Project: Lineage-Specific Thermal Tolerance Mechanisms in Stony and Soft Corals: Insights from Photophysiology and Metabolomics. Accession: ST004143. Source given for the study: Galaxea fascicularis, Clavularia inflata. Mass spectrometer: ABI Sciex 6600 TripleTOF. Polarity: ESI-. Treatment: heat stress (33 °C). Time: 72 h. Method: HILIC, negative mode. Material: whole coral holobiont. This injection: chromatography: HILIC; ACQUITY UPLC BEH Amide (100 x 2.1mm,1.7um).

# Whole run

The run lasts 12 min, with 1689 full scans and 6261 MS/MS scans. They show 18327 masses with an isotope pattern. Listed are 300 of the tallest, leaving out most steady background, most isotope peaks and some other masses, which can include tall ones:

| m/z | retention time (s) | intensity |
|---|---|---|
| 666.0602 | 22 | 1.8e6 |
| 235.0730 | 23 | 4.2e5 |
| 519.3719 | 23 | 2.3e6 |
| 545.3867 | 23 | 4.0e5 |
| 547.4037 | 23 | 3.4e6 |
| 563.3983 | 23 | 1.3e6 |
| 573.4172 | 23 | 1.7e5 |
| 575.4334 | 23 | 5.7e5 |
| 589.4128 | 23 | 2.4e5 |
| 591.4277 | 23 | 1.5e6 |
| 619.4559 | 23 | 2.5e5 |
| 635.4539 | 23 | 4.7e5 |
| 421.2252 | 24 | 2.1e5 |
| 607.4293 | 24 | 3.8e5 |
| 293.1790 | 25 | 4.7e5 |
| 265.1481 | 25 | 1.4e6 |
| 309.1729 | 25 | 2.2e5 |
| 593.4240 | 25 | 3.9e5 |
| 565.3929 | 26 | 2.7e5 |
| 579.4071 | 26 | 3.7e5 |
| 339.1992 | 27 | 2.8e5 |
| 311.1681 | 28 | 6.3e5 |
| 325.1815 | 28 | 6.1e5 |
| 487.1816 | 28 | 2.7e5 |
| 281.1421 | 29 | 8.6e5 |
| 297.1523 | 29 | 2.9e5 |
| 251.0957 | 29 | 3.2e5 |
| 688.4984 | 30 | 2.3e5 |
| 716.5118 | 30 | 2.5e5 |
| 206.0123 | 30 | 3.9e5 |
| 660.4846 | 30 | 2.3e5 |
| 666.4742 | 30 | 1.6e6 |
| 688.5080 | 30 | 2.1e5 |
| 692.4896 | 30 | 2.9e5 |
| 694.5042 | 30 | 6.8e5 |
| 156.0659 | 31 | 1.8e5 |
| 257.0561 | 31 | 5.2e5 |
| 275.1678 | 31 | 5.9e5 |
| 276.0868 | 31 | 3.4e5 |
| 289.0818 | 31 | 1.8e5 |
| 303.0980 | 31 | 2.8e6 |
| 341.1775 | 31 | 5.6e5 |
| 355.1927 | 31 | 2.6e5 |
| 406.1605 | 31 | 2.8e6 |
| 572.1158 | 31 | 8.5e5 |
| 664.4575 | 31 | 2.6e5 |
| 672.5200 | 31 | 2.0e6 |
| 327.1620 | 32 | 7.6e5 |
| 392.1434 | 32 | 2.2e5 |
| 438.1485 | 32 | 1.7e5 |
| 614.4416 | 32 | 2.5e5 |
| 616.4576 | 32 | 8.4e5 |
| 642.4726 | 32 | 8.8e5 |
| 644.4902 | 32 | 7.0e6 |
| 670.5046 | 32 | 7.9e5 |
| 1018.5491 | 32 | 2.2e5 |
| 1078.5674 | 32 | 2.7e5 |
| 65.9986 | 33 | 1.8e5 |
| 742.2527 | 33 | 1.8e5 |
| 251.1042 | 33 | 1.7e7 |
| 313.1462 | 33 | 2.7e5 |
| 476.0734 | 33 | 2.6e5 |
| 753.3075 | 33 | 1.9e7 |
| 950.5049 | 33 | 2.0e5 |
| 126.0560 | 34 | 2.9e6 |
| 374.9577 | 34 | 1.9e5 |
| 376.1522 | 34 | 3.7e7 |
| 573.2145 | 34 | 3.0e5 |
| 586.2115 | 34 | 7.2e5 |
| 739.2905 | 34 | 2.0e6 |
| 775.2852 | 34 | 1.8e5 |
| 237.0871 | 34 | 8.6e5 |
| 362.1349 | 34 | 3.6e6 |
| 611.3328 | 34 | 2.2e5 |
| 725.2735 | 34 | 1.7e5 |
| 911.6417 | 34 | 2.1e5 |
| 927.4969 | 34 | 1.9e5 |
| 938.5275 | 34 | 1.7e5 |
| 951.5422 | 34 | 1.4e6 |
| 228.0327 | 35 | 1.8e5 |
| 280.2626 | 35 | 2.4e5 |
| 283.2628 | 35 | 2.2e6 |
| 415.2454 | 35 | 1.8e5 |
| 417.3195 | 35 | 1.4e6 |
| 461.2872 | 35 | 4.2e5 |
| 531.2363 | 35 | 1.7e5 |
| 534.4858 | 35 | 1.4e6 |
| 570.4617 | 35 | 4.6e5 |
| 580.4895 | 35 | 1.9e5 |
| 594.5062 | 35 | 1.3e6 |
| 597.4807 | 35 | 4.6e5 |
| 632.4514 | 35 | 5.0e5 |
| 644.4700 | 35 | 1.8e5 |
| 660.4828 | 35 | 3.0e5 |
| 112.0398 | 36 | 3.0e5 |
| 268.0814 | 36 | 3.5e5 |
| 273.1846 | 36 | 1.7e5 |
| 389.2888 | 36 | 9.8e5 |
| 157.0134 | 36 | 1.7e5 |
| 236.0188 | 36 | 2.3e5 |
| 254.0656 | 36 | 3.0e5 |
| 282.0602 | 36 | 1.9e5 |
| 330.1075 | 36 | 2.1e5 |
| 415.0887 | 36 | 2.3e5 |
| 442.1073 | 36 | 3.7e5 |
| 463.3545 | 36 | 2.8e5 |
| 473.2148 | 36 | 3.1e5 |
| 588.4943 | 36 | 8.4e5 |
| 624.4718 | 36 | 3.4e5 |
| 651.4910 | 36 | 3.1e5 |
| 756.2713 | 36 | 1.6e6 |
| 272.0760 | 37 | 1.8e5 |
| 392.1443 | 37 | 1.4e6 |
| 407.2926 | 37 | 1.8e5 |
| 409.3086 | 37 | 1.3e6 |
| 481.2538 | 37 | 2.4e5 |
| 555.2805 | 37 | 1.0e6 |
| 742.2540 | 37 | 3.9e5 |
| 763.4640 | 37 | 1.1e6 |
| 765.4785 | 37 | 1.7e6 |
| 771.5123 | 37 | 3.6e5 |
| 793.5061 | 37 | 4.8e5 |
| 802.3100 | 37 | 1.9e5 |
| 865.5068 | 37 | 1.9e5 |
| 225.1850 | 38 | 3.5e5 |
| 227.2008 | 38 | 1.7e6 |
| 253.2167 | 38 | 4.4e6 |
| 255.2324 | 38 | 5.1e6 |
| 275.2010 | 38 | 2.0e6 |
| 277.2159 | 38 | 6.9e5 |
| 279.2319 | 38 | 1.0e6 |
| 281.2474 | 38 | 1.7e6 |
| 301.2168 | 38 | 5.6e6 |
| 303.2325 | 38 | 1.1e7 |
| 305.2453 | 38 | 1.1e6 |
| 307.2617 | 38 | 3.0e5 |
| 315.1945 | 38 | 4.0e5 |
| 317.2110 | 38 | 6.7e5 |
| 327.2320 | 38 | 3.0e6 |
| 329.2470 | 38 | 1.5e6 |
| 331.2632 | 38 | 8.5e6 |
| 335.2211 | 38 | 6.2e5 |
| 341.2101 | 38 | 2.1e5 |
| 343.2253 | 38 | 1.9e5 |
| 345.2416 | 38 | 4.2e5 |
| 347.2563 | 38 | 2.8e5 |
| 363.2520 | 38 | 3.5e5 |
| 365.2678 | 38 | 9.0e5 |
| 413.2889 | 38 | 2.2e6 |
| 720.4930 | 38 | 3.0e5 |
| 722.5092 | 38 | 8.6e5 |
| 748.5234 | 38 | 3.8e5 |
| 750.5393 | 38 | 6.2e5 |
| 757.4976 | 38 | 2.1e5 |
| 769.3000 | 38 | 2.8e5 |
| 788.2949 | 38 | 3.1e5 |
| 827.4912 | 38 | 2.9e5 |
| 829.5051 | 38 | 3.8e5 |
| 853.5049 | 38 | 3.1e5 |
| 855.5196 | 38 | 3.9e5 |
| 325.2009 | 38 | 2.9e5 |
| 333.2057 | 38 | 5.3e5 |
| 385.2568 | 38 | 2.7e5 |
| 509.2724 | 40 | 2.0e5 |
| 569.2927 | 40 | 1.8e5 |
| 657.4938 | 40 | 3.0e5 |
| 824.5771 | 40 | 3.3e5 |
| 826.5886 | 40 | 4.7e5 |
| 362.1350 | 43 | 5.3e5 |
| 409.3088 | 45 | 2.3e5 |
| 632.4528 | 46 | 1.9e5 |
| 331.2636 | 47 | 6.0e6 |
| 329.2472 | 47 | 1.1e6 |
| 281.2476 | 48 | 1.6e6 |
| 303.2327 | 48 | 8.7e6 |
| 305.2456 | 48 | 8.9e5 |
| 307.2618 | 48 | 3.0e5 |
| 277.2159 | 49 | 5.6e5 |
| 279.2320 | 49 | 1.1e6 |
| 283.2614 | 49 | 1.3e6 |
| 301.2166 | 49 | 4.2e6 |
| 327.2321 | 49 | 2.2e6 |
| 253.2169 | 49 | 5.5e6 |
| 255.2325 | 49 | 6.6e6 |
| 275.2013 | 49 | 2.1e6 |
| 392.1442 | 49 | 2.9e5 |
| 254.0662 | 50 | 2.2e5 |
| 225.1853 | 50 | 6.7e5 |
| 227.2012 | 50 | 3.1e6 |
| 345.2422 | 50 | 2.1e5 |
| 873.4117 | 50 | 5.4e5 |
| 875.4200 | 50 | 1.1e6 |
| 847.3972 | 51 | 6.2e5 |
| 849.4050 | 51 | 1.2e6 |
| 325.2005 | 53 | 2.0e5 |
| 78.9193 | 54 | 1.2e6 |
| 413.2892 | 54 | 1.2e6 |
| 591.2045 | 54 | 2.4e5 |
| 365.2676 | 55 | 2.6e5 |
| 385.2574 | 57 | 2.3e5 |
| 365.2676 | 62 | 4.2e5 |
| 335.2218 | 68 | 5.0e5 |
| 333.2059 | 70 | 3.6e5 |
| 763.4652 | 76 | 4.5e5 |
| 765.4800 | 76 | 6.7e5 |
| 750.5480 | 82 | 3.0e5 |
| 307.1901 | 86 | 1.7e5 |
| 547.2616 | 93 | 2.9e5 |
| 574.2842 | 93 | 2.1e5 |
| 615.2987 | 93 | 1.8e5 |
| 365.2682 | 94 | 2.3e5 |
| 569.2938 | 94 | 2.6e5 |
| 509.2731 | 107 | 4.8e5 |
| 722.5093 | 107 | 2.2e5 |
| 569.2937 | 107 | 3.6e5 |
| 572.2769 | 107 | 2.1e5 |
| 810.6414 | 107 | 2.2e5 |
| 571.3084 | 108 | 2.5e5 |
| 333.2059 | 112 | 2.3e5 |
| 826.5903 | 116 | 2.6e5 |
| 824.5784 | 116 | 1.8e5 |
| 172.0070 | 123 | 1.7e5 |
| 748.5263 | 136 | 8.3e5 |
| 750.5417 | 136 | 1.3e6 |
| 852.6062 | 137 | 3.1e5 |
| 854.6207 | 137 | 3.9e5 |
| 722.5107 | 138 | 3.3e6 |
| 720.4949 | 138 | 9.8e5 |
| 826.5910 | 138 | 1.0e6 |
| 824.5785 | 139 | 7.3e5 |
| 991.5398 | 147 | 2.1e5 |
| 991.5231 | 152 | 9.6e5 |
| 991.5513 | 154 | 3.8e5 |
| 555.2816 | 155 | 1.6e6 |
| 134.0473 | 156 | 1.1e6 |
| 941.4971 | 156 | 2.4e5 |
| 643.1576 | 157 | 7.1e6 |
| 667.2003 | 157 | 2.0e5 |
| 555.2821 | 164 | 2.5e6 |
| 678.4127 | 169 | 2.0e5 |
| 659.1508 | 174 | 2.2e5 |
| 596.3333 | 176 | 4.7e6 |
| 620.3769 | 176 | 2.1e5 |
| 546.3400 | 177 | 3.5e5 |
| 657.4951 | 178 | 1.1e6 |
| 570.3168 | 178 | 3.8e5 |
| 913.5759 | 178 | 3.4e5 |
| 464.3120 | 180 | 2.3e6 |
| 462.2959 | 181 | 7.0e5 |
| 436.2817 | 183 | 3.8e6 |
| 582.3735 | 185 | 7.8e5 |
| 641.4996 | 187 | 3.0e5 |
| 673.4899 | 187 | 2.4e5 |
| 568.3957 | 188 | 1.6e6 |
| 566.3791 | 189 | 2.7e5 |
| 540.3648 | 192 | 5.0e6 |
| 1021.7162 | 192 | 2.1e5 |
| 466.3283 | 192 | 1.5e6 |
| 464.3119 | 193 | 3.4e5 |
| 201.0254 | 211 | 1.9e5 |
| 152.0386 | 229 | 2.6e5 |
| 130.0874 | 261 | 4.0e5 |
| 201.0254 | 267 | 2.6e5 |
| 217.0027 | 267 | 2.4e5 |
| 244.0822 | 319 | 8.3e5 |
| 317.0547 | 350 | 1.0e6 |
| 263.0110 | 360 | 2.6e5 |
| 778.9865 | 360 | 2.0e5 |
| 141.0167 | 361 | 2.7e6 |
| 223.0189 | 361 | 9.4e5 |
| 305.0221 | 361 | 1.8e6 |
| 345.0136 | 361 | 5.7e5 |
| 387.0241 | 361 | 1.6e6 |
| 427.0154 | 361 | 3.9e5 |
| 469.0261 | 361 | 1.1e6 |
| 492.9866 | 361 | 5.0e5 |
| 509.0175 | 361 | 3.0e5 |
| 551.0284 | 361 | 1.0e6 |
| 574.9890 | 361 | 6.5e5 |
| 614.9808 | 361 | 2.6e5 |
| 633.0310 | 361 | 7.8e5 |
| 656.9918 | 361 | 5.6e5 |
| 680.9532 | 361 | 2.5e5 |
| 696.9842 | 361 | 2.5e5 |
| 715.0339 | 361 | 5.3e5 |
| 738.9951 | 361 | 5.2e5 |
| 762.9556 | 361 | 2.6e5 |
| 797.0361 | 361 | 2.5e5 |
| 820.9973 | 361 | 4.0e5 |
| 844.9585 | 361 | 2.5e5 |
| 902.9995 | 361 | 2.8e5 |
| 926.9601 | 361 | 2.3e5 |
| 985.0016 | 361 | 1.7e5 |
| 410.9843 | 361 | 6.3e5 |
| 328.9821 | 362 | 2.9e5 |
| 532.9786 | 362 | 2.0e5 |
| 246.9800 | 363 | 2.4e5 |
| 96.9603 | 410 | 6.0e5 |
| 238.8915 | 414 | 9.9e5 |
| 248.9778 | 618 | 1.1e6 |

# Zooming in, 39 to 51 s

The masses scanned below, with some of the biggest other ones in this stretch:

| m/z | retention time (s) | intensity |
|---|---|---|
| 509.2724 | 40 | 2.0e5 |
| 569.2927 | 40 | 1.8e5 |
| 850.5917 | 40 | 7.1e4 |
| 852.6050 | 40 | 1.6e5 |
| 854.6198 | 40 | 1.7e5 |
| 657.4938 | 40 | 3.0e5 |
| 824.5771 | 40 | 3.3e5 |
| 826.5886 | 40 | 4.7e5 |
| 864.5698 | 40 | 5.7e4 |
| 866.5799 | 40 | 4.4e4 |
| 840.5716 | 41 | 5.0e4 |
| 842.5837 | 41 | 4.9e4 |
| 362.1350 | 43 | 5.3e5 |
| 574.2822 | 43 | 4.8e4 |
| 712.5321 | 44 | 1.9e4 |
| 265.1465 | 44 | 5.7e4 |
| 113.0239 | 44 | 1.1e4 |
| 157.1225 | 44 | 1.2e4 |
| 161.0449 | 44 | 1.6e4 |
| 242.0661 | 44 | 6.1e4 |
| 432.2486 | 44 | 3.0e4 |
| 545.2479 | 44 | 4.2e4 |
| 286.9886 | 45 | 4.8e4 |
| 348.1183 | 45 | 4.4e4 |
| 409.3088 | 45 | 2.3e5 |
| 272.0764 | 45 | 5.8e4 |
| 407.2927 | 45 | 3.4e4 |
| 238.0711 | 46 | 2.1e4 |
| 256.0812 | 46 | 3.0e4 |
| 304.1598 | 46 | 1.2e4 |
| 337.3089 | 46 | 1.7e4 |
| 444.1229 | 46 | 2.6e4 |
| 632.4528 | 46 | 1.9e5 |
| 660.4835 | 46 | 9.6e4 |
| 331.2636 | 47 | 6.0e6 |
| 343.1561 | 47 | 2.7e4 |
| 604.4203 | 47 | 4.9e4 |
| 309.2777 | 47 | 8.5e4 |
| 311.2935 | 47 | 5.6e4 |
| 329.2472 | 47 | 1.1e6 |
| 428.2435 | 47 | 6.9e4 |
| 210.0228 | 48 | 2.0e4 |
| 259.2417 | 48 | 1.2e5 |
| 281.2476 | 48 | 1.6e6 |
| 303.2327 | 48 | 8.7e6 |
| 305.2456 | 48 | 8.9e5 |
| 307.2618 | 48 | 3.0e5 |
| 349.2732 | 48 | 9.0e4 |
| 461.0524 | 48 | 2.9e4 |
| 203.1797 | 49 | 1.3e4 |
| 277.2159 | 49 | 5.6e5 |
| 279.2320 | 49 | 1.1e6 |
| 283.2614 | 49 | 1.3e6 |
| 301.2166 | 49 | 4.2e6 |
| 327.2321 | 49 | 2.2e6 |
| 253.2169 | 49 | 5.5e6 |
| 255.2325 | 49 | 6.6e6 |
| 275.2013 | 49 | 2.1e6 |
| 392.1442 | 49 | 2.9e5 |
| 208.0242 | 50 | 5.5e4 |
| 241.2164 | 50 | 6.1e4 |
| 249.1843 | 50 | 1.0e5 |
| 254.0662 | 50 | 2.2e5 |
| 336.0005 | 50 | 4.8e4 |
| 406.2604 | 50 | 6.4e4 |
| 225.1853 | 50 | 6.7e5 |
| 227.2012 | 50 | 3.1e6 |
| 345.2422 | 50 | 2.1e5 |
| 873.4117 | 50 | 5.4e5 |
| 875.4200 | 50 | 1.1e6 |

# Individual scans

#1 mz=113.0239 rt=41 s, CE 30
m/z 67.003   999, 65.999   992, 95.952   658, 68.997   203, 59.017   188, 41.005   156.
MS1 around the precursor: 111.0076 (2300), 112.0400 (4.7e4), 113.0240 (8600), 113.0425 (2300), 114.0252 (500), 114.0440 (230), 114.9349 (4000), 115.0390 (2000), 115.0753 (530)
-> Ion C5H5O3-, likely [M-H]- of C5H6O3; structure open. Much of the strong signal is not assigned to this ion.

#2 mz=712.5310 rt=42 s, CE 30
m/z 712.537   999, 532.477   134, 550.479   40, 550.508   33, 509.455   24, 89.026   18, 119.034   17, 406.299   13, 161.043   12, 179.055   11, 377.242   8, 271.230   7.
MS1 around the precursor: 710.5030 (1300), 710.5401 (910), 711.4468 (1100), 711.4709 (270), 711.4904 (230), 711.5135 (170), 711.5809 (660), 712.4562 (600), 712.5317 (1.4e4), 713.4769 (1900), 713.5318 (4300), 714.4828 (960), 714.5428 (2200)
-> Ion formula probably C40H74NO9-. This scan alone may not settle the call.

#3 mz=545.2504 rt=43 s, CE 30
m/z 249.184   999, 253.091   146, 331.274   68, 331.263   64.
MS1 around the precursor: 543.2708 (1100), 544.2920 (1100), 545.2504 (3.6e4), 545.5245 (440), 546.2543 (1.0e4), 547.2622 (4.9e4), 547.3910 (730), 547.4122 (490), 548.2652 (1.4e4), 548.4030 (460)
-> Ion formula probably C27H42ClO9-. This ion alone may not settle the call.

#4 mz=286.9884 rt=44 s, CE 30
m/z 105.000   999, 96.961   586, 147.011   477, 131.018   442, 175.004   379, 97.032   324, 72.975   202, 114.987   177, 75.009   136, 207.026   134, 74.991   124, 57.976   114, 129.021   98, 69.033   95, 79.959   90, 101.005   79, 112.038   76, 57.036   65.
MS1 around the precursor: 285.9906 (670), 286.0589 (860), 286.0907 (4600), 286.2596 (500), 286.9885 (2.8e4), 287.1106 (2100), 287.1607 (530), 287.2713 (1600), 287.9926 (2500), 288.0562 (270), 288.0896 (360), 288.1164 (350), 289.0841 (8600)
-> Fragments with one fitting formula: 75.009 C2H3O3-. No formula scored well. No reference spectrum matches.

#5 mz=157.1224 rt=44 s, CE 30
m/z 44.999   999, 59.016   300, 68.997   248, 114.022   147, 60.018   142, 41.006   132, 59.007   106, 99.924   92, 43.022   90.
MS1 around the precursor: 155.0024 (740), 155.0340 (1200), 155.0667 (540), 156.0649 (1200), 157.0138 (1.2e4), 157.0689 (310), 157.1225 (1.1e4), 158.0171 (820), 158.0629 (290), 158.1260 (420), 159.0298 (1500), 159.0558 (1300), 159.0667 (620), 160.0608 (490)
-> Ion formula probably C9H17O2-. This scan alone may not settle the call. Much of the strong signal is not assigned to this ion. The spectrum may be mixed.

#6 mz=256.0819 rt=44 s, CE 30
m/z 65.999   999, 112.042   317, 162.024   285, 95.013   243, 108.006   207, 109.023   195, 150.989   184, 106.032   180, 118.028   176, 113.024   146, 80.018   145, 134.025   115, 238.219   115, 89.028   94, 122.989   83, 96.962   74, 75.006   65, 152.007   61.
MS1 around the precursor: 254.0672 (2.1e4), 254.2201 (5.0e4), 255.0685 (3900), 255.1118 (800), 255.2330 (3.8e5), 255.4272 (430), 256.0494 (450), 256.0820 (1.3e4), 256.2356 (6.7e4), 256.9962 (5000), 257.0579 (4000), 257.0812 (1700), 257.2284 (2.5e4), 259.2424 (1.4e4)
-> Ion C11H14NO6-, likely [M-H]- of C11H15NO6; structure open. This scan alone may not settle the call. Confidence 0.73. The spectrum may be mixed.
Peak formulas, by exact mass: 65.999: C3NO-; 95.013: C5H3O2-; 113.024: C5H5O3-; 134.025: C7H4NO2-

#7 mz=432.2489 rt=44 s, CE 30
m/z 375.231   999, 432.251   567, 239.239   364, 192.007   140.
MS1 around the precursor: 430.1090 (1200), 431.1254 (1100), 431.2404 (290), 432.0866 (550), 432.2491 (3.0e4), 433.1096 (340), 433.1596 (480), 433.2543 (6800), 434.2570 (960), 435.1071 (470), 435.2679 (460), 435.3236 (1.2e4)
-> Ion C21H39NO6P-, likely [M-H]- of C21H40NO6P; structure open. Confidence 0.72.
Peak formulas, by exact mass: 192.007: C5H7NO5P-; 239.239: C16H31O-; 375.231: C19H36O5P- (C2H3NO lost); 432.251: C21H39NO6P- (precursor)
Ranked candidates for C21H40NO6P [M-H]-: CCCCCCCCCCCCCCC=COCC(O)COP(=O)(O)OCC#N (in silico), p=14%; none of these, p=86%

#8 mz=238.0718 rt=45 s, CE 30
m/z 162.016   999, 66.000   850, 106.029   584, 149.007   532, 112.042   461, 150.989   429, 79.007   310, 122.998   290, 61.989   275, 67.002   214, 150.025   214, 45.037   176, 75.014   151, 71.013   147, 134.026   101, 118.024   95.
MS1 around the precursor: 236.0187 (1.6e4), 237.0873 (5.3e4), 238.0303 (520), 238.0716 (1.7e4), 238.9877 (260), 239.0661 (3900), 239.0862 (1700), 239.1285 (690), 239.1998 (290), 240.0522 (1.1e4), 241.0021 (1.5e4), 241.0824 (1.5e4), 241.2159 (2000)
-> Ion formula probably C11H12NO5-. This ion alone may not settle the call. Much of the strong signal is not assigned to this ion.

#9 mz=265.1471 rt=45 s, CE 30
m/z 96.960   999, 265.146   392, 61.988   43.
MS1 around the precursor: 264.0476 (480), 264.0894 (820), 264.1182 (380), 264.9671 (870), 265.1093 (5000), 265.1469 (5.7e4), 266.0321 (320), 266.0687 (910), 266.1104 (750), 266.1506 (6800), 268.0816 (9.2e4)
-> [M-H]- of C12H26O4S; probably Dodecyl sulfate, CCCCCCCCCCCCOS(=O)(=O)O or a near isomer. Confidence 0.90.
Peak formulas, by exact mass: 96.960: HO4S-; 265.146: C12H25O4S- (precursor)

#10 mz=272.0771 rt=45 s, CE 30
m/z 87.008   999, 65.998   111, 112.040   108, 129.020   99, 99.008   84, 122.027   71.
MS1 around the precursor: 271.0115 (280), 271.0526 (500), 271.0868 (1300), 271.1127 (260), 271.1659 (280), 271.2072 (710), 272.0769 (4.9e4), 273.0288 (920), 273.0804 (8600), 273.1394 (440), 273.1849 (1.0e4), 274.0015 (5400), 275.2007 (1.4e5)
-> Ion C11H14NO7-, likely [M-H]- of C11H15NO7; structure open. Confidence 0.71.
Peak formulas, by exact mass: 65.998: C3NO-; 87.008: C3H3O3-; 99.008: C4H3O3-; 112.040: C5H6NO2-

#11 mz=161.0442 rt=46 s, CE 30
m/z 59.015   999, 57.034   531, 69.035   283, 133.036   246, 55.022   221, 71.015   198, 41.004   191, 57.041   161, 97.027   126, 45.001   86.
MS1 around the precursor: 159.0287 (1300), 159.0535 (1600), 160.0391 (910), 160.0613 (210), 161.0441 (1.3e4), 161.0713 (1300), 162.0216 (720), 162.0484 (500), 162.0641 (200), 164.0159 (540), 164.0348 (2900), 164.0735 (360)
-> Composition C6H9O5-; not identified further. Possibly formed in the source. Confidence 0.93.
Peak formulas, by exact mass: 57.034: C3H5O-; 59.015: C2H3O2-; 69.035: C4H5O- (C2H4O4 lost)

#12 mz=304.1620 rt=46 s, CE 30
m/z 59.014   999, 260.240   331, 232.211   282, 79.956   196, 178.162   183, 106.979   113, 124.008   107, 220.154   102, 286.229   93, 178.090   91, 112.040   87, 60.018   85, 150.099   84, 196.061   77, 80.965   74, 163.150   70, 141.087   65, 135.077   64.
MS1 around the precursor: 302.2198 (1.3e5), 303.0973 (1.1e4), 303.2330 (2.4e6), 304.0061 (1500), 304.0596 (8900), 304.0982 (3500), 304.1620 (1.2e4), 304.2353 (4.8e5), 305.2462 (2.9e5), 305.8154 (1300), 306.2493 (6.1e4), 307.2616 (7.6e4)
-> Fragments with one fitting formula: 112.040 C5H6NO2-, 59.014 C2H3O2-. No formula scored well. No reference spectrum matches. The spectrum may be mixed.

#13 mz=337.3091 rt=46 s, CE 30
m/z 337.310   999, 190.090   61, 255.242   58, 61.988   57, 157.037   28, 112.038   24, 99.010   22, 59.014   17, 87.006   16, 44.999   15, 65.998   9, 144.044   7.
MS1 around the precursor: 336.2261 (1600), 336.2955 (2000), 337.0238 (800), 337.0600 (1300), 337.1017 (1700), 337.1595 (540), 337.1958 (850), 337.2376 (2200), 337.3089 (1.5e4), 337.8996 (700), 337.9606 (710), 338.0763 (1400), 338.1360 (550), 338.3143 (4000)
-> Ion formula probably C22H41O2-. This scan alone may not settle the call.

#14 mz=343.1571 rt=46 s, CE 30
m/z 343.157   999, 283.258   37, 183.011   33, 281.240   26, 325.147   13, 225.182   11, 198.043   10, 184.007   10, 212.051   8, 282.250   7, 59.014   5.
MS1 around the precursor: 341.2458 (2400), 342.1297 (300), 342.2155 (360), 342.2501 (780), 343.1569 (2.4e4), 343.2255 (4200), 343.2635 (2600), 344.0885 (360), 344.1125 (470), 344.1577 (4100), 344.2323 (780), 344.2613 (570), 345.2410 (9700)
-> Losses from the precursor: H2O to 325.147. Fragments with one fitting formula: 59.014 C2H3O2-. No formula scored well. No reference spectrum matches.

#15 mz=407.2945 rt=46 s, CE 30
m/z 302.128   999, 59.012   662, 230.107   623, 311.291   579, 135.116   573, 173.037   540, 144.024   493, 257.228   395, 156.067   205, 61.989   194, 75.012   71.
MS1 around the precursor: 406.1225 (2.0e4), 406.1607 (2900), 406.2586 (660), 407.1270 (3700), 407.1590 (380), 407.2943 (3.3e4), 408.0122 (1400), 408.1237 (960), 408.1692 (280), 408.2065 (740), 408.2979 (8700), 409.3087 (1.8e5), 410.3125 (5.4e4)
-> Ion formula probably C28H39O2-. This scan alone may not settle the call. Much of the strong signal is not assigned to this ion.

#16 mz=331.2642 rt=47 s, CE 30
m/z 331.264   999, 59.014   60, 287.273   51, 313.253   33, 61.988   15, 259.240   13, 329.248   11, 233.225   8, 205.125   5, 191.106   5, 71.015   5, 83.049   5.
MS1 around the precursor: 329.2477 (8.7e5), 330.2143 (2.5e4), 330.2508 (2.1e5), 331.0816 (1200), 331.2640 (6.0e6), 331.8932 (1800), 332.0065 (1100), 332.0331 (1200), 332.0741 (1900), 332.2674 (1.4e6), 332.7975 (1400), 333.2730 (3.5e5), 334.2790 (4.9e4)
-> Composition C22H35O2-; not identified further. Confidence 1.00. Class: Fatty Acyls.
Peak formulas, by exact mass: 59.014: C2H3O2-; 191.106: C12H15O2-; 287.273: C21H35- (CO2 lost); 313.253: C22H33O- (H2O lost); 331.264: C22H35O2- (precursor)

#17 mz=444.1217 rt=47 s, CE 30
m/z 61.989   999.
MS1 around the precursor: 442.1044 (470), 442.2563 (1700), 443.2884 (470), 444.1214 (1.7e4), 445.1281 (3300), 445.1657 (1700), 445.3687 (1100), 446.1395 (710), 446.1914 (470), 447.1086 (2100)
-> Tentative formulas, best first: C21H22N3O6S- 0.60. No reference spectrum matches.

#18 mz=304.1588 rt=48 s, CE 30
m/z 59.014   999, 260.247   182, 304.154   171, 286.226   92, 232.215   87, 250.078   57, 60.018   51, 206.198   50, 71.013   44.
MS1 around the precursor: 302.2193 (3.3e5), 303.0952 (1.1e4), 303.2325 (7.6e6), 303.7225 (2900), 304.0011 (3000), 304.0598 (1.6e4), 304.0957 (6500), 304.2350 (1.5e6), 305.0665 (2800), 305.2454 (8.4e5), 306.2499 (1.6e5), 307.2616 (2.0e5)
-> Fragments with one fitting formula: 59.014 C2H3O2-. Tentative formulas, best first: C14H26NO4S- 0.18. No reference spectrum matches. The spectrum may be mixed.

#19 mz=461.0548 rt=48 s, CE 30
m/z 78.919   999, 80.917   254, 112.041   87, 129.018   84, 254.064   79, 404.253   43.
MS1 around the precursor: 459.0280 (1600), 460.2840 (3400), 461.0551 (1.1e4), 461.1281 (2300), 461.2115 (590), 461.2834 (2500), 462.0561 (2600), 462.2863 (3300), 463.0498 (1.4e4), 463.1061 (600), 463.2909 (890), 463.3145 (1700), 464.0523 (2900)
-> Likely inorganic or metal-containing ion. This scan alone may not settle the call. Confidence 0.76.

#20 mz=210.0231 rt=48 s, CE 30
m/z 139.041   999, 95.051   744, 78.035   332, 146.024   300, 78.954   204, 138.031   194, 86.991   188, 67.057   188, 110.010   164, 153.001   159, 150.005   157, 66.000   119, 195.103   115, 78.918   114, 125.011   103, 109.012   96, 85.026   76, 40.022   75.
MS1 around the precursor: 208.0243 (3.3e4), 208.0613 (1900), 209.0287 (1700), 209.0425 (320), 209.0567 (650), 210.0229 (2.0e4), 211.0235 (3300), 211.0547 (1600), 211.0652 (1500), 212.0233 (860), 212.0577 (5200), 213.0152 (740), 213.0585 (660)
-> Ion formula probably C9H8NO3S-. This scan alone may not settle the call. Confidence 0.75.
Peak formulas, by exact mass: 78.035: C5H4N-; 86.991: C3H3OS-; 109.012: C6H5S-; 125.011: C5H3NO3-•; 138.031: C7H6O3-•; 139.041: C7H7O3- (C2HNS lost); 153.001: C7H5O2S- (C2H3NO lost)

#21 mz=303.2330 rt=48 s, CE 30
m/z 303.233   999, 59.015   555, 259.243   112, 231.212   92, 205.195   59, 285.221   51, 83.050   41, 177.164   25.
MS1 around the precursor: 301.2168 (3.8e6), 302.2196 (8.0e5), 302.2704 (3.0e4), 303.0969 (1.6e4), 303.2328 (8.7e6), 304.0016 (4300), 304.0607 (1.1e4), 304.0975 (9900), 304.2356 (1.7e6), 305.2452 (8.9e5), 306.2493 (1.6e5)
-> Tentative: FA 20:4 (C20H32O2, [M-H]-). The chain is known only by its carbons and double bonds.
Peak formulas, by exact mass: 59.015: C2H3O2-; 83.050: C5H7O-; 177.164: C13H21-; 205.195: C15H25- (C5H6O2 lost); 231.212: C17H27- (C3H4O2 lost); 259.243: C19H31- (CO2 lost); 285.221: C20H29O- (H2O lost); 303.233: C20H31O2- (precursor)

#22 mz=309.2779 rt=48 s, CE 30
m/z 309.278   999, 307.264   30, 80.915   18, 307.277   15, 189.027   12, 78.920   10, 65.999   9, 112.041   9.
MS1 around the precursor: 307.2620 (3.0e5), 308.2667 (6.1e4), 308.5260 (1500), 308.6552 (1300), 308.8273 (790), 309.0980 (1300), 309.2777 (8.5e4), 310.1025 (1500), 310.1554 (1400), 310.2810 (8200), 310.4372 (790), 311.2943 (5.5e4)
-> Ion formula probably C20H37O2-.

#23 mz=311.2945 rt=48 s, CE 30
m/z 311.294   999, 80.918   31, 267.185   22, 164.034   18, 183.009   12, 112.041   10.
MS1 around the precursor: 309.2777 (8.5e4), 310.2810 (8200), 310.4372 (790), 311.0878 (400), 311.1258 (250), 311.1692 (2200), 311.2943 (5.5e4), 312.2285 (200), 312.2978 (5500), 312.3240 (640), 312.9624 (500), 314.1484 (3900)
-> Composition C20H39O2-; not identified further.

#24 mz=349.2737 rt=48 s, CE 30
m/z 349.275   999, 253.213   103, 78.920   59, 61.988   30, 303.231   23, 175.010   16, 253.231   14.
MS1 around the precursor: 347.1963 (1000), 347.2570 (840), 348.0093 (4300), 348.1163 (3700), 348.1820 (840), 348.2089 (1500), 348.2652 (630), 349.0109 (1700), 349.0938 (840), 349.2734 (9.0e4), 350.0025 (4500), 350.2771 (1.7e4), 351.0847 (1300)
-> Composition C22H37O3-; not identified further. This ion alone may not settle the call.

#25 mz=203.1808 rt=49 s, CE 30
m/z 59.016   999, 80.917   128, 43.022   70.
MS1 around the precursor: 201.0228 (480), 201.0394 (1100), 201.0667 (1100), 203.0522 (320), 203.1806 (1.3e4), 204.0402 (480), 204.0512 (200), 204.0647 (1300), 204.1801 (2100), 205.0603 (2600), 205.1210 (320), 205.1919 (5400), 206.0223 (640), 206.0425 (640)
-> Ion formula probably C15H23-. Possibly formed in the source. Much of the strong signal is not assigned to this ion.

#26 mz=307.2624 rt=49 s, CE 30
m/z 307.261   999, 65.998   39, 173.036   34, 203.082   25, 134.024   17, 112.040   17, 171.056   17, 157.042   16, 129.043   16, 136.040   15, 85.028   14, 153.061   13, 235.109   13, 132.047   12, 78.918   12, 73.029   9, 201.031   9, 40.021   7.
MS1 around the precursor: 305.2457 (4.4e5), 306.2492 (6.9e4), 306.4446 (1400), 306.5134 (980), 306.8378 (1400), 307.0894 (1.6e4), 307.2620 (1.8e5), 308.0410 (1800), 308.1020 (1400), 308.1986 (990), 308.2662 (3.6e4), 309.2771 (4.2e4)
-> Fragments with one fitting formula: 85.028 C4H5O2-, 73.029 C3H5O2-. No formula scored well. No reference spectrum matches.

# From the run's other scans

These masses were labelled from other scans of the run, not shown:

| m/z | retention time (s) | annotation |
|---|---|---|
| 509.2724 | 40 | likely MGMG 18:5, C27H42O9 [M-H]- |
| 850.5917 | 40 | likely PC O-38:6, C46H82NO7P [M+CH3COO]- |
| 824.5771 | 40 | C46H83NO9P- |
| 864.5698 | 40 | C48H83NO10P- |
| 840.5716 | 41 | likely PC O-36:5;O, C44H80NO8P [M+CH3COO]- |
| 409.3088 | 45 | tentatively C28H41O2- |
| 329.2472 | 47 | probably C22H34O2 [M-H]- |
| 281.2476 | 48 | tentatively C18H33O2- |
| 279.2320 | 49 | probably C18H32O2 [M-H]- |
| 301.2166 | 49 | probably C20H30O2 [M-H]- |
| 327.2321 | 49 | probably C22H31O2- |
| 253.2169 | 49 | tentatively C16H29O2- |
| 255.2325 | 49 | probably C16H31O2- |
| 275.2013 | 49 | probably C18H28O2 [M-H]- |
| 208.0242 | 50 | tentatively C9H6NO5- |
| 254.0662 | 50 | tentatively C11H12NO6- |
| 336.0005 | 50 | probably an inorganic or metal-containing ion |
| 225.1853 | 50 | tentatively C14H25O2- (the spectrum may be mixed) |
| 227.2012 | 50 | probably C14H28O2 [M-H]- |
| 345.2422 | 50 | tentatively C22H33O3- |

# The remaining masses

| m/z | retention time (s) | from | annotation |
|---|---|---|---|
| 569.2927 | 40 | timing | probably [M+CH3COO]- of the molecule that gives 509.2724 (likely MGMG 18:5) |
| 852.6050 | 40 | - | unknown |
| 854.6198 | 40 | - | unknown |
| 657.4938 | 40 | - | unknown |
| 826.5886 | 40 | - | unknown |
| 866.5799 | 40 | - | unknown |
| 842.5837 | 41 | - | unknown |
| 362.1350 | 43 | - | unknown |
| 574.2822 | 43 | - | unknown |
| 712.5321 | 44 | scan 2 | tentatively C40H74NO9- |
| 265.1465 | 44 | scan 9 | likely Dodecyl sulfate or an isomer, C12H26O4S [M-H]-, usually a lab contaminant |
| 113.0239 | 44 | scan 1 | probably C5H6O3 [M-H]- (the spectrum may be mixed) |
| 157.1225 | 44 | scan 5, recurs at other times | tentatively C9H17O2- (the spectrum may be mixed) (perhaps background, or a peak's tail) |
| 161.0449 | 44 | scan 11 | probably C6H9O5- |
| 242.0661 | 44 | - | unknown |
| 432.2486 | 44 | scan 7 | probably C21H40NO6P [M-H]- |
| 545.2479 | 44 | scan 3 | tentatively C27H42ClO9- |
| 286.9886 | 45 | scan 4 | unknown |
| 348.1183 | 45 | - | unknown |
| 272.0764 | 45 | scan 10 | probably C11H15NO7 [M-H]- |
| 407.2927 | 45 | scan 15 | tentatively C28H39O2- (the spectrum may be mixed) |
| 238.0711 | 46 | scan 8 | tentatively C11H12NO5- (the spectrum may be mixed) |
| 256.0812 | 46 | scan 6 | probably C11H15NO6 [M-H]- (the spectrum may be mixed) |
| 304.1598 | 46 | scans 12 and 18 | unknown |
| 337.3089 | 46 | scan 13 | tentatively C22H41O2- |
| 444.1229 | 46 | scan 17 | unknown |
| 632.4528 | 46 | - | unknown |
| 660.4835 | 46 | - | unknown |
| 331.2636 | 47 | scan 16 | C22H35O2- |
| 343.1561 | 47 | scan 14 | unknown |
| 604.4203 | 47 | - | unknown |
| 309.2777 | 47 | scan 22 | tentatively C20H37O2- |
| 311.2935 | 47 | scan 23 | probably C20H39O2- |
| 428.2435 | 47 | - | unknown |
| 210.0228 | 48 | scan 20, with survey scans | probably an isotope peak of 208.0242, and not the ion that its scan alone suggests |
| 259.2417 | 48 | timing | probably an in-source fragment of the molecule that gives 303.2327 (tentatively FA 20:4 or an isomer) |
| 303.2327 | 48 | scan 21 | tentatively FA 20:4 or an isomer, C20H32O2 [M-H]- |
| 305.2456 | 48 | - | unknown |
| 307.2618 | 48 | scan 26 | unknown |
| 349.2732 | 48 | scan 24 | probably C22H37O3- |
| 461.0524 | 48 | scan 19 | probably an inorganic or metal-containing ion |
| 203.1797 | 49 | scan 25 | tentatively C15H23- (the spectrum may be mixed) |
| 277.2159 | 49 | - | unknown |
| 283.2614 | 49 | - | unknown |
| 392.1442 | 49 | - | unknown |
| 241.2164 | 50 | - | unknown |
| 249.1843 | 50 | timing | probably [M+Na-2H]- of the molecule that gives 227.2012 (C14H28O2) |
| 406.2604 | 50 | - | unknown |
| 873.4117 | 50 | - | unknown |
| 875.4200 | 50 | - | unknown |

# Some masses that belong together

- At 40 s, 2 masses probably come from one molecule, likely MGMG 18:5 (C27H42O9): 509.2724 [M-H]- and 569.2927 [M+CH3COO]-.
- At 48 s, 2 masses probably come from one molecule, tentatively FA 20:4 or an isomer (C20H32O2): 303.2327 [M-H]- and 259.2417 fragment.
- At 50 s, 2 masses probably come from one molecule, C14H28O2: 227.2012 [M-H]- and 249.1843 [M+Na-2H]-.